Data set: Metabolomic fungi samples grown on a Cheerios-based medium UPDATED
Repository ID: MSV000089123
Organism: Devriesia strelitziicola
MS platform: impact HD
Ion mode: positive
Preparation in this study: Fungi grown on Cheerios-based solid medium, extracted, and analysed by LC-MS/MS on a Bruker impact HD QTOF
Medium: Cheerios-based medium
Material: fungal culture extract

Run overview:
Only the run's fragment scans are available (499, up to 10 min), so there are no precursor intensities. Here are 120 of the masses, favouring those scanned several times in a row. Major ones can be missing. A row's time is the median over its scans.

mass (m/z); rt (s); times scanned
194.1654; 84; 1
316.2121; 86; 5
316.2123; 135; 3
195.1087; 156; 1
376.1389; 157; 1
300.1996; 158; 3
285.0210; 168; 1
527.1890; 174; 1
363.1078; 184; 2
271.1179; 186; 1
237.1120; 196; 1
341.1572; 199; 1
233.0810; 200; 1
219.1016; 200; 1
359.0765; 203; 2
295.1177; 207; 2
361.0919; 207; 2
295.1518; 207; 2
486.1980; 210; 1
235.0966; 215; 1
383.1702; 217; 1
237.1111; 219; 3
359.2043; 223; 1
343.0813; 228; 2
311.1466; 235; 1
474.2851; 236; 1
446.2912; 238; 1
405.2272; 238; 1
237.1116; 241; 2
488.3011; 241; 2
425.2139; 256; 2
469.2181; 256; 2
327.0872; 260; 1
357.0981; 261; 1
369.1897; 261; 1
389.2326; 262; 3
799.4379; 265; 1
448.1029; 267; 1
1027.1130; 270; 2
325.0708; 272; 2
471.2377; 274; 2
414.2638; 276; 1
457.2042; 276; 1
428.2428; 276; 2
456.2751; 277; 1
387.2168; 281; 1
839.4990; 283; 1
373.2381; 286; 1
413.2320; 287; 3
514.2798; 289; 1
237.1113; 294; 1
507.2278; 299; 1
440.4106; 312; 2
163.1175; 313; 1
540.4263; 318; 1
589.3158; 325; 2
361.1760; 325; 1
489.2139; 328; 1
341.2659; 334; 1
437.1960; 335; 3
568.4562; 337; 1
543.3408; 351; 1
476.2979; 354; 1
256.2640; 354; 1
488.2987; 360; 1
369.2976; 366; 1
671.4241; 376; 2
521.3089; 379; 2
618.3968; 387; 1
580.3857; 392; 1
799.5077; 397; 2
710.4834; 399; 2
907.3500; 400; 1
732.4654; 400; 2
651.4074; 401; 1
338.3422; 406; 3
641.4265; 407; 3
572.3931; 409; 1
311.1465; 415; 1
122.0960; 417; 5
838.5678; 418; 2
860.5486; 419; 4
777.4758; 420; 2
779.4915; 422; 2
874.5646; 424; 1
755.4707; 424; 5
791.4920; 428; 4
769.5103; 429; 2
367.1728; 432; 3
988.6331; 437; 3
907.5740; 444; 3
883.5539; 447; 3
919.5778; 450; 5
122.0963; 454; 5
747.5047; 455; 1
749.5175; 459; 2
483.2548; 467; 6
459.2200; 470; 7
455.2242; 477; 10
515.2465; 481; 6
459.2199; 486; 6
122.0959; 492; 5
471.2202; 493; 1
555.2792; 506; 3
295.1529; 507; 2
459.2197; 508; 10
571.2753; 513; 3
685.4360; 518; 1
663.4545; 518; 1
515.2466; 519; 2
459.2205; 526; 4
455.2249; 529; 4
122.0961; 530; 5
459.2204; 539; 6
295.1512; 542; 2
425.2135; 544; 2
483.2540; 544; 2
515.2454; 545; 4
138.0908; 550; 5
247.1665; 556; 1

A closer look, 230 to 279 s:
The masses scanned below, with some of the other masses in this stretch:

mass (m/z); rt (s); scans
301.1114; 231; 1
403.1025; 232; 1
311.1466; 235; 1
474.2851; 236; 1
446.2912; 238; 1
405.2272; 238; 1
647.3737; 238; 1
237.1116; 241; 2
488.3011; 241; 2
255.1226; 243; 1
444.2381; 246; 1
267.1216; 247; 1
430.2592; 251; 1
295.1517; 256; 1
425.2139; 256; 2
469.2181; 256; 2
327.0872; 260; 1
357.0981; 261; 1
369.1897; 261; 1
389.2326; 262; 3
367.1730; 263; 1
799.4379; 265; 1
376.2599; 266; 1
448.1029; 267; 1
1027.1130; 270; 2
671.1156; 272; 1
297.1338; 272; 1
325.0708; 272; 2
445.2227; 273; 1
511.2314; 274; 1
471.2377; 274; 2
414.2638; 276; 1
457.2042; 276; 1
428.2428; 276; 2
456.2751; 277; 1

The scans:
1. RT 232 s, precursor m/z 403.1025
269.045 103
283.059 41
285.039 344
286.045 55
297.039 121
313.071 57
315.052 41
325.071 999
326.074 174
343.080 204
Tentatively versiconol acetate, CC(=O)OCCC(CO)c1c(O)cc2c(c1O)C(=O)c1c(O)cc(O)cc1C2=O (C20H18O9, [M+H]+). Estimated probability 0.68.
Peak assignments:
343.080 C18H15O7+ (loss of C2H4O2)
325.071 C18H13O6+ (loss of C2H6O3)
313.071 C17H13O6+ (loss of C3H6O3)
297.039 C16H9O6+
285.039 C15H9O6+
283.059 C16H11O5+
269.045 C15H9O5+
Possible structures for C20H18O9 [M+H]+ (probability):
versiconol acetate, CC(=O)OCCC(CO)c1c(O)cc2c(c1O)C(=O)c1c(O)cc(O)cc1C2=O 68%
not listed 32%

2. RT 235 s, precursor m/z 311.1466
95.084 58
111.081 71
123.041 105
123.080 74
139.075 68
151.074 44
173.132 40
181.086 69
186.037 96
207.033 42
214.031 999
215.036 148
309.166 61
Ion formula probably C14H24NaO6+. This ion alone may not settle the call. Much of the strong signal is not assigned to this ion.

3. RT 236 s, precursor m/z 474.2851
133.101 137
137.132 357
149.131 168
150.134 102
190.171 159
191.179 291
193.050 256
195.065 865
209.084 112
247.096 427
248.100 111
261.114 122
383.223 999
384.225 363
Ion formula C27H40NO6+; adduct and structure open. Estimated probability 0.94.
Peak assignments:
383.223 C27H29NO+•
247.096 C14H15O4+
195.065 C10H11O4+
193.050 C10H9O4+
191.179 C14H23+
190.171 C14H22+•
137.132 C10H17+
133.101 C10H13+

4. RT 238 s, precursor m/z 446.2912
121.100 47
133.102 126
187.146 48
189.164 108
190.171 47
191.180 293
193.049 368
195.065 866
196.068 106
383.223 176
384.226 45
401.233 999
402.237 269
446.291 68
Neutral losses: C2H7N to 401.233. By mass alone: 133.102 C10H13+.

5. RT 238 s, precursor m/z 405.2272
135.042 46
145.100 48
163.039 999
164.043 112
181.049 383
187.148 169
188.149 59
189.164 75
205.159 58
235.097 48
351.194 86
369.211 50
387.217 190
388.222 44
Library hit: C(=O)c1c(CO)cc(O)c2c1OC1(C2)C(C)CCC2C(C)(C)C(O)C(O)CC21C; C23H32O6; [M+H]+. (Organoheterocyclic compounds > Benzofurans).
Peak assignments:
387.217 C23H31O5+ (loss of H2O)
205.159 C14H21O+
189.164 C14H21+
187.148 C14H19+
181.049 C9H9O4+
163.039 C9H7O3+

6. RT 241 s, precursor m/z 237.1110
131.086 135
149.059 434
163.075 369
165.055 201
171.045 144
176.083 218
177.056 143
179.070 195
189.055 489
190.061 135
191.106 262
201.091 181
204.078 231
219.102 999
Neutral losses: CH2O2 to 191.106. By mass alone: 131.086 C10H11+.

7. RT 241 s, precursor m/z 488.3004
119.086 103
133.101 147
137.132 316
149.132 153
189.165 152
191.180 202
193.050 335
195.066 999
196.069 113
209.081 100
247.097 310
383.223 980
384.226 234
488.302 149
Ion formula probably C28H42NO6+. Estimated probability 0.80.
Peak assignments:
488.302 C28H42NO6+ (precursor)
383.223 C24H31O4+
247.097 C14H15O4+
195.066 C10H11O4+
193.050 C10H9O4+
191.180 C14H23+
149.132 C11H17+
137.132 C10H17+
133.101 C10H13+
119.086 C9H11+

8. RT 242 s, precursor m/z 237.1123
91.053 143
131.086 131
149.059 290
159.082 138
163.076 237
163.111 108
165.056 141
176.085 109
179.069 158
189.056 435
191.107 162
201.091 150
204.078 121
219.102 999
Ion C13H17O4+, likely [M+H]+ of C13H16O4; structure open. Estimated probability 0.94.
Peak assignments:
219.102 C13H15O3+ (loss of H2O)
204.078 C12H12O3+•
201.091 C13H13O2+ (loss of 2 H2O)
191.107 C12H15O2+ (loss of CH2O2)
179.069 C10H11O3+ (loss of C3H6O)
163.111 C11H15O+ (loss of C2H2O3)
163.076 C10H11O2+ (loss of C3H6O2)
149.059 C9H9O2+ (loss of C4H8O2)
131.086 C10H11+

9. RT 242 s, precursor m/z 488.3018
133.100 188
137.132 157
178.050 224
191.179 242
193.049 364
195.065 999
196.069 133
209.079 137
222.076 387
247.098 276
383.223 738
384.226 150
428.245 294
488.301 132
Ion C28H42NO6+, likely [M+H]+ of C28H41NO6; structure open. Estimated probability 0.78.
Peak assignments:
488.301 C28H42NO6+ (precursor)
383.223 C24H31O4+
222.076 C11H12NO4+
195.065 C10H11O4+
193.049 C10H9O4+
191.179 C14H23+
178.050 C9H8NO3+
137.132 C10H17+

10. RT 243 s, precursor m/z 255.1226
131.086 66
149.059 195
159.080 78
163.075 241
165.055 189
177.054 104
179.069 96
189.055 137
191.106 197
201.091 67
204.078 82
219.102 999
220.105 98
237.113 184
Ion C13H19O5+, likely [M+H]+ of C13H18O5; structure open. Estimated probability 0.93.
Peak assignments:
219.102 C13H15O3+ (loss of 2 H2O)
201.091 C13H13O2+ (loss of 3 H2O)
191.106 C12H15O2+ (loss of CH2O2 + H2O)
189.055 C11H9O3+
177.054 C10H9O3+
165.055 C9H9O3+ (loss of C4H10O2)
163.075 C10H11O2+ (loss of C3H8O3)
159.080 C11H11O+
149.059 C9H9O2+
131.086 C10H11+
Possible structures for C13H18O5 [M+H]+ (probability):
Phomalone, CCCC(=O)c1c(OC)cc(O)c(CCO)c1O 10%
not listed 90%

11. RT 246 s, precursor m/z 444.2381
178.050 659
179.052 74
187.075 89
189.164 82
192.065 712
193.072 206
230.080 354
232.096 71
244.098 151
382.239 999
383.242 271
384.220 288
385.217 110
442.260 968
[M+H]+ of C25H33NO6; a weak lead is Stachyin A, CC(=O)OC1CC2(C)C(CCC(C)C23Cc2c(O)cc4c(c2O3)CNC4=O)C(C)(C)C1O or something close to it. Estimated probability 0.66. Likely class: Isoindoles and derivatives.
Peak assignments:
382.239 C24H32NO3+ (loss of CH2O3)
232.096 C13H14NO3+
230.080 C13H12NO3+
192.065 C10H10NO3+
189.164 C14H21+
187.075 C12H11O2+
178.050 C9H8NO3+
Possible structures for C25H33NO6 [M+H]+ (probability):
Stachyin A, CC(=O)OC1CC2(C)C(CCC(C)C23Cc2c(O)cc4c(c2O3)CNC4=O)C(C)(C)C1O 6%
Chartarlactam K, CC(=O)OC1C(O)CC2(C)C(CCC(C)C23Cc2c(O)cc4c(c2O3)CNC4=O)C1(C)C 4%
not listed 90%

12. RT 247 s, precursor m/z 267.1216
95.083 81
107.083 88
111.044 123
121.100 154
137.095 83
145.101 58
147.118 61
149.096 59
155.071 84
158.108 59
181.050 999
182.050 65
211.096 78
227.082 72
By mass alone: 149.096 C10H13O+, 145.101 C11H13+, 111.044 C6H7O2+.

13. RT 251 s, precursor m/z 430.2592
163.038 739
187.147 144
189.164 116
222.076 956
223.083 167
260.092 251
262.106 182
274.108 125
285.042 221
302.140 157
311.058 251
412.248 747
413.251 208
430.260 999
Likely Stachybotramide, CC1CCC2C(C)(C)C(O)CCC2(C)C12Cc1c(O)cc3c(c1O2)CN(CCO)C3=O or a close isomer (C25H35NO5, [M+H]+). Estimated probability 0.83.
Peak assignments:
430.260 C25H36NO5+ (precursor)
412.248 C25H34NO4+ (loss of H2O)
302.140 C17H20NO4+
274.108 C15H16NO4+
262.106 C14H16NO4+
260.092 C14H14NO4+
223.083 C11H13NO4+•
222.076 C11H12NO4+
189.164 C14H21+
163.038 C9H7O3+
Possible structures for C25H35NO5 [M+H]+ (probability):
Stachybotramide, CC1CCC2C(C)(C)C(O)CCC2(C)C12Cc1c(O)cc3c(c1O2)CN(CCO)C3=O 29%
Chartarlactam H, CC1CCC2C(C)(C)C(O)CCC2(C)C12Cc1c(O)cc3c(c1O2)C(=O)N(CCO)C3 4%
not listed 67%

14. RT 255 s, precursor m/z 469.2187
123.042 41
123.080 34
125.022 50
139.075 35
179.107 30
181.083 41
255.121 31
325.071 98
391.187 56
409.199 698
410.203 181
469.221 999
Ion formula probably C25H34NaO7+. This scan alone may not settle the call. Estimated probability 0.78.
Peak assignments:
469.221 C25H34NaO7+ (precursor)
409.199 C23H30NaO5+ (loss of C2H4O2)
391.187 C23H28NaO4+ (loss of C2H6O3)
255.121 C11H20NaO5+
179.107 C11H15O2+
139.075 C8H11O2+
125.022 C6H5O3+
123.080 C8H11O+
Possible structures for C25H34O7 [M+Na]+ (probability):
Acetylstrophanthidin, CC(=O)OC1CCC2(C=O)C3CCC4(C)C(C5=CC(=O)OC5)CCC4(O)C3CCC2(O)C1 10%
Stachybomycin D, CC(=O)OC1C(O)CC2(C)C(CCC(C)C23Cc2c(O)cc(CO)c(C=O)c2O3)C1(C)C 5%
not listed 85%

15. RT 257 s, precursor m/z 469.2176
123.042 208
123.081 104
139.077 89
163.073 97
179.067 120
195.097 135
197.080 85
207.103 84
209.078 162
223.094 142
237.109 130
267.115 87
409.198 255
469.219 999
Unassigned.

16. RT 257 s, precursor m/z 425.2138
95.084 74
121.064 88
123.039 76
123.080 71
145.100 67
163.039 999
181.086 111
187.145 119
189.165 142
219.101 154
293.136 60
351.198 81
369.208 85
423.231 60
By mass alone: 123.080 C8H11O+.

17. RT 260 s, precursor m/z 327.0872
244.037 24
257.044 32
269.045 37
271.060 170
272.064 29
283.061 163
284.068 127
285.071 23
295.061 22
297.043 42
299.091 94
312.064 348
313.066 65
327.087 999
Ion C18H15O6+, likely [M+H]+ of C18H14O6; structure open. Estimated probability 0.97.
Peak assignments:
327.087 C18H15O6+ (precursor)
299.091 C17H15O5+ (loss of CO)
295.061 C17H11O5+ (loss of CH4O)
284.068 C16H12O5+•
283.061 C16H11O5+ (loss of C2H4O)
271.060 C15H11O5+ (loss of C3H4O)
269.045 C15H9O5+ (loss of C3H6O)
257.044 C14H9O5+ (loss of C4H6O)
Possible structures for C18H14O6 [M+H]+ (probability):
Dihydrosterigmatocystin, COc1cc2c(c3oc4cccc(O)c4c(=O)c13)C1CCOC1O2 35%
COc1cc2c(c3oc4cccc(O)c4c(=O)c13)C1COC(C1)O2 9%
COc1cccc2oc3c4c(cc(O)c3c(=O)c12)OC1OCCC41 4%
not listed 52%

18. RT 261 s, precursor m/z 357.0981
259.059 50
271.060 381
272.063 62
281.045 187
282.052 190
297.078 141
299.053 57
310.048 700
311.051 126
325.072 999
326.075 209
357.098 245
Ion C19H17O7+, likely [M+H]+ of C19H16O7; structure open. Estimated probability 0.95.
Peak assignments:
357.098 C19H17O7+ (precursor)
325.072 C18H13O6+ (loss of CH4O)
310.048 C17H10O6+•
282.052 C16H10O5+•
281.045 C16H9O5+ (loss of C3H8O2)
271.060 C15H11O5+ (loss of C4H6O2)
259.059 C14H11O5+ (loss of C5H6O2)
Possible structures for C19H16O7 [M+H]+ (probability):
Sterigmatocystin A, COc1cc2c(c3oc4cccc(O)c4c(=O)c13)C1CC(O2)OC1OC 18%
Oxisterigmatocystin C, COc1cc2c(c3oc4cccc(O)c4c(=O)c13)C1CC(OC)OC1O2 6%
not listed 76%

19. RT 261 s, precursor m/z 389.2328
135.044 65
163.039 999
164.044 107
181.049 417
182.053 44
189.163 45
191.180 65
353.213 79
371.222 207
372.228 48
[M+H]+ of C23H32O5; a weak lead is Mer-NF5003E, CC1CCC2C(C)(C)C(O)CCC2(C)C12Cc1c(O)cc(CO)c(C=O)c1O2 or something close to it. Estimated probability 0.61.
Peak assignments:
371.222 C23H31O4+ (loss of H2O)
191.180 C14H23+
189.163 C14H21+
181.049 C9H9O4+
163.039 C9H7O3+
135.044 C8H7O2+
Possible structures for C23H32O5 [M+H]+ (probability):
Mer-NF5003E, CC1CCC2C(C)(C)C(O)CCC2(C)C12Cc1c(O)cc(CO)c(C=O)c1O2 35%
Myrothecisin D, CC1CCC2C(=CCC(O)C2(C)C)C1(C)Cc1c(O)cc(CO)c(C=O)c1O 19%
CC1CCC2C(C)(C)C(O)CCC2(C)C12Cc1c(cc(CO)c(C=O)c1O)O2 13%
not listed 33%

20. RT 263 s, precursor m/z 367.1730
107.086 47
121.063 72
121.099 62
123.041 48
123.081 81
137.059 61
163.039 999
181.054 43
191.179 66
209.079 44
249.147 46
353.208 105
Ion formula probably C17H28NaO7+. Estimated probability 0.56.
Peak assignments:
191.179 C14H23+
163.039 C9H7O3+
123.081 C8H11O+
121.063 C6H10NaO+
107.086 C8H11+

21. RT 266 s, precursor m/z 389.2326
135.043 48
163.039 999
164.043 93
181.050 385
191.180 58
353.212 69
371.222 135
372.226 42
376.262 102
[M+H]+ of C23H32O5; a weak lead is Mer-NF5003E, CC1CCC2C(C)(C)C(O)CCC2(C)C12Cc1c(O)cc(CO)c(C=O)c1O2 or something close to it. Estimated probability 0.62.
Peak assignments:
371.222 C23H31O4+ (loss of H2O)
353.212 C23H29O3+ (loss of 2 H2O)
191.180 C14H23+
181.050 C9H9O4+
163.039 C9H7O3+
135.043 C8H7O2+
Possible structures for C23H32O5 [M+H]+ (probability):
Mer-NF5003E, CC1CCC2C(C)(C)C(O)CCC2(C)C12Cc1c(O)cc(CO)c(C=O)c1O2 36%
Myrothecisin D, CC1CCC2C(=CCC(O)C2(C)C)C1(C)Cc1c(O)cc(CO)c(C=O)c1O 19%
CC1CCC2C(C)(C)C(O)CCC2(C)C12Cc1c(cc(CO)c(C=O)c1O)O2 13%
not listed 32%

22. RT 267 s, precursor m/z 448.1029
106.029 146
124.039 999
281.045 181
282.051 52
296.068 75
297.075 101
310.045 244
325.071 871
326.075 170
Tentative formulas, best first: C16H22N3O10S+ 0.29. By mass alone: 124.039 C6H6NO2+.

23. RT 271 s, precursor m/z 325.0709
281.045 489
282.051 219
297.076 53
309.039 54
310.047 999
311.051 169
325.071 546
C18H12O6, seen as [M+H]+. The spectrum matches Sterigmatocystin, COc1cc2c(c3oc4cccc(O)c4c(=O)c13)C1C=COC1O2 (MSI level 2). A positional isomer or stereoisomer could give the same spectrum. Belongs to Phenylpropanoids and polyketides / Sterigmatocystins.
Peak assignments:
325.071 C18H13O6+ (precursor)
310.047 C17H10O6+•
309.039 C17H9O6+ (loss of CH4)
297.076 C17H13O5+ (loss of CO)
281.045 C16H9O5+ (loss of C2H4O)

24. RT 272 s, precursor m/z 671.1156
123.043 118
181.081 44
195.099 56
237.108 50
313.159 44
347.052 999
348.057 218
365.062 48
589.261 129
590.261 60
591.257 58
Elutes with scan 23, and together they fit one molecule, C18H12O6, as [M+H]+ there and [2M+Na]+ here. Likely Sterigmatocystin, COc1cc2c(c3oc4cccc(O)c4c(=O)c13)C1C=COC1O2 (C18H12O6, [2M+Na]+). Estimated probability 0.75. Likely class: Benzopyrans. This ion alone may not settle the call.
Peak assignments:
365.062 C18H14NaO7+
347.052 C18H12NaO6+

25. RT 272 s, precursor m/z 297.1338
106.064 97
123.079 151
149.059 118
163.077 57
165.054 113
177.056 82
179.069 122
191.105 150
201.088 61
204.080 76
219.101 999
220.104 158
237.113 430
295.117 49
Ion C15H21O6+, likely [M+H]+ of C15H20O6; structure open. Estimated probability 0.80.
Peak assignments:
219.101 C13H15O3+ (loss of C2H6O3)
177.056 C10H9O3+
165.054 C9H9O3+
149.059 C9H9O2+

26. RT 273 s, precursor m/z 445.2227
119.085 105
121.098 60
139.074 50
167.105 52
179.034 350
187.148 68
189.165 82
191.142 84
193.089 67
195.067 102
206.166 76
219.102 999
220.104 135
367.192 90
Ion formula C25H33O7+; adduct and structure open. Estimated probability 0.93.
Peak assignments:
219.102 C13H15O3+
191.142 C13H19O+
187.148 C14H19+
179.034 C9H7O4+
119.085 C9H11+

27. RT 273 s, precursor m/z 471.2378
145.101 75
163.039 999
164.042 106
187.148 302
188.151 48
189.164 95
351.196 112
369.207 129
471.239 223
Ion formula C27H35O7+; adduct and structure open. Estimated probability 0.99. Likely class: Benzofurans.
Peak assignments:
471.239 C27H35O7+ (precursor)
369.207 C23H29O4+
351.196 C23H27O3+
189.164 C14H21+
187.148 C14H19+
163.039 C9H7O3+
145.101 C11H13+

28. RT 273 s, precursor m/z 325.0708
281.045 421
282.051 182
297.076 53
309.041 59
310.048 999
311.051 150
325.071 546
Sterigmatocystin, C18H12O6, [M+H]+, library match (level 2). SMILES COc1cc2c(c3oc4cccc(O)c4c(=O)c13)C1C=COC1O2 Isomers are not excluded. Class: Sterigmatocystins.
Peak assignments:
325.071 C18H13O6+ (precursor)
310.048 C17H10O6+•
297.076 C17H13O5+ (loss of CO)
281.045 C16H9O5+ (loss of C2H4O)

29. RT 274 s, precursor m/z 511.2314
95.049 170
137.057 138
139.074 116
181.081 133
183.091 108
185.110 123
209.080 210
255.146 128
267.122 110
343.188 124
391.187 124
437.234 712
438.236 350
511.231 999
By mass alone: 95.049 C6H7O+.

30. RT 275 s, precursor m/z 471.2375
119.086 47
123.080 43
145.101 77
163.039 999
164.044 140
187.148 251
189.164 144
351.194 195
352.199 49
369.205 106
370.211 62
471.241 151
Ion formula C27H35O7+; adduct and structure open. Estimated probability 0.99. Likely class: Benzofurans.
Peak assignments:
471.241 C27H35O7+ (precursor)
369.205 C23H29O4+
351.194 C23H27O3+
189.164 C14H21+
187.148 C14H19+
163.039 C9H7O3+
145.101 C11H13+
123.080 C8H11O+
119.086 C9H11+

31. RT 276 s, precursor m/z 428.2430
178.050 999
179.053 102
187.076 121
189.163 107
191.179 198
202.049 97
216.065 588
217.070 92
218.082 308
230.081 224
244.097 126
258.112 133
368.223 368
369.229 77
[M+H]+ of C25H33NO5. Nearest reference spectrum Stachybomycin E, CC(=O)OC1CCC2(C)C(CCC(C)C23Cc2c(O)cc4c(c2O3)CNC4=O)C1(C)C; the fit is partial, so an isomer is as likely. (Organoheterocyclic compounds > Isoindoles and derivatives).
Peak assignments:
368.223 C23H30NO3+ (loss of C2H4O2)
258.112 C15H16NO3+
230.081 C13H12NO3+
218.082 C12H12NO3+
216.065 C12H10NO3+
191.179 C14H23+
178.050 C9H8NO3+

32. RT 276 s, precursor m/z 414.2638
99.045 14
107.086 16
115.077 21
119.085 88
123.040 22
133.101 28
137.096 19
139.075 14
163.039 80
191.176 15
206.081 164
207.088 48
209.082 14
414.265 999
Ion C25H36NO4+, likely [M+H]+ of C25H35NO4; structure open. Estimated probability 0.76.
Peak assignments:
414.265 C25H36NO4+ (precursor)
207.088 C11H13NO3+•
206.081 C11H12NO3+
163.039 C9H7O3+
139.075 C8H11O2+
137.096 C9H13O+
133.101 C10H13+
119.085 C9H11+
107.086 C8H11+
99.045 C5H7O2+

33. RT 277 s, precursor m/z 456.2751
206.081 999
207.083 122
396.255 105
Ion C27H38NO5+, likely [M+H]+ of C27H37NO5; structure open. Estimated probability 0.83.
Peak assignments:
206.081 C11H12NO3+

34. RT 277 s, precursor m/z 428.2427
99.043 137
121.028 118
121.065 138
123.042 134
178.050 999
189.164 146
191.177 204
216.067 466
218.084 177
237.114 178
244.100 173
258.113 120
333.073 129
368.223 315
Ion formula probably C25H34NO5+. Estimated probability 0.61.
Peak assignments:
368.223 C23H30NO3+ (loss of C2H4O2)
258.113 C15H16NO3+
189.164 C14H21+
178.050 C9H8NO3+
121.065 C8H9O+
121.028 C7H5O2+
99.043 C5H7O2+
Possible structures for C25H33NO5 [M+H]+ (probability):
Stachybomycin E, CC(=O)OC1CCC2(C)C(CCC(C)C23Cc2c(O)cc4c(c2O3)CN=C4O)C1(C)C 21%
Acetylstachyflin, CC(=O)OC1CCC23Oc4c(c(O)cc5c4CN=C5O)CC2(C)C(C)CCC3C1(C)C 9%
Memnobotrin A, CC(=O)OC1CCC2(C)C3Cc4c(O)cc5c(c4OC3(C)CCC2C1(C)C)CN=C5O 4%
not listed 66%

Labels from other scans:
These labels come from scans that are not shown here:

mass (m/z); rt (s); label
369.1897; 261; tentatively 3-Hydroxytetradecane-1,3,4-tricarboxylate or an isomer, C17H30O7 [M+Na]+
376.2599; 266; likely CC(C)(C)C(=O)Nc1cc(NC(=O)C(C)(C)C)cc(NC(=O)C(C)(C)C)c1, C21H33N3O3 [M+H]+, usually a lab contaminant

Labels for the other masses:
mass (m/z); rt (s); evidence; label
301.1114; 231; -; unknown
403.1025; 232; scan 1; tentatively versiconol acetate, C20H18O9 [M+H]+
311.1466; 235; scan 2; tentatively C14H24NaO6+ (the spectrum may be mixed)
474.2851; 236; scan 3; C27H40NO6+
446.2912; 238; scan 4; unknown
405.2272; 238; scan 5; putatively CC1CCC2C(C)(C)C(O)C(O)CC2(C)C12Cc1c(O)cc(CO)c(C=O)c1O2, C23H32O6 [M+H]+
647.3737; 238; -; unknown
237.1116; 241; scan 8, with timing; probably [M+H-H2O]+ of the molecule that gives 255.1226 (C13H18O5)
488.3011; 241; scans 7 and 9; probably C28H41NO6 [M+H]+
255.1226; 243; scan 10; probably C13H18O5 [M+H]+
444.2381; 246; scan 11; tentatively Stachyin A or an isomer, C25H33NO6 [M+H]+
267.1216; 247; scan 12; unknown
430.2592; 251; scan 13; likely Stachybotramide or an isomer, C25H35NO5 [M+H]+
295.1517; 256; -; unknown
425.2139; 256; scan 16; unknown
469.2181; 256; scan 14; tentatively C25H34NaO7+
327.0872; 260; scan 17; probably C18H14O6 [M+H]+
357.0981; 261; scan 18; probably C19H16O7 [M+H]+
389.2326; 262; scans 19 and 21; tentatively Mer-NF5003E or an isomer, C23H32O5 [M+H]+
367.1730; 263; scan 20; tentatively C17H28NaO7+
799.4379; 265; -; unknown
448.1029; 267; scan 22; unknown
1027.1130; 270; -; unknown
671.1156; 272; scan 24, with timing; probably [2M+Na]+ of the molecule that gives 325.0708 (putatively Sterigmatocystin)
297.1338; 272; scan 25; probably C15H20O6 [M+H]+
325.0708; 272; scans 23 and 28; putatively Sterigmatocystin, C18H12O6 [M+H]+
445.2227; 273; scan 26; C25H33O7+
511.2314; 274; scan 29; unknown
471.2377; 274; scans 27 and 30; C27H35O7+
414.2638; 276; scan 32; probably C25H35NO4 [M+H]+
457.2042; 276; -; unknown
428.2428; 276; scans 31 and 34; tentatively Stachybomycin E or an isomer, C25H33NO5 [M+H]+
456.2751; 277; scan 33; probably C27H37NO5 [M+H]+

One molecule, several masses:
- At 243 s, 2 masses probably come from one molecule, C13H18O5: 255.1226 [M+H]+ and 237.1116 [M+H-H2O]+.
- At 272 s, 2 masses probably come from one molecule, putatively Sterigmatocystin (C18H12O6): 325.0708 [M+H]+ and 671.1156 [2M+Na]+.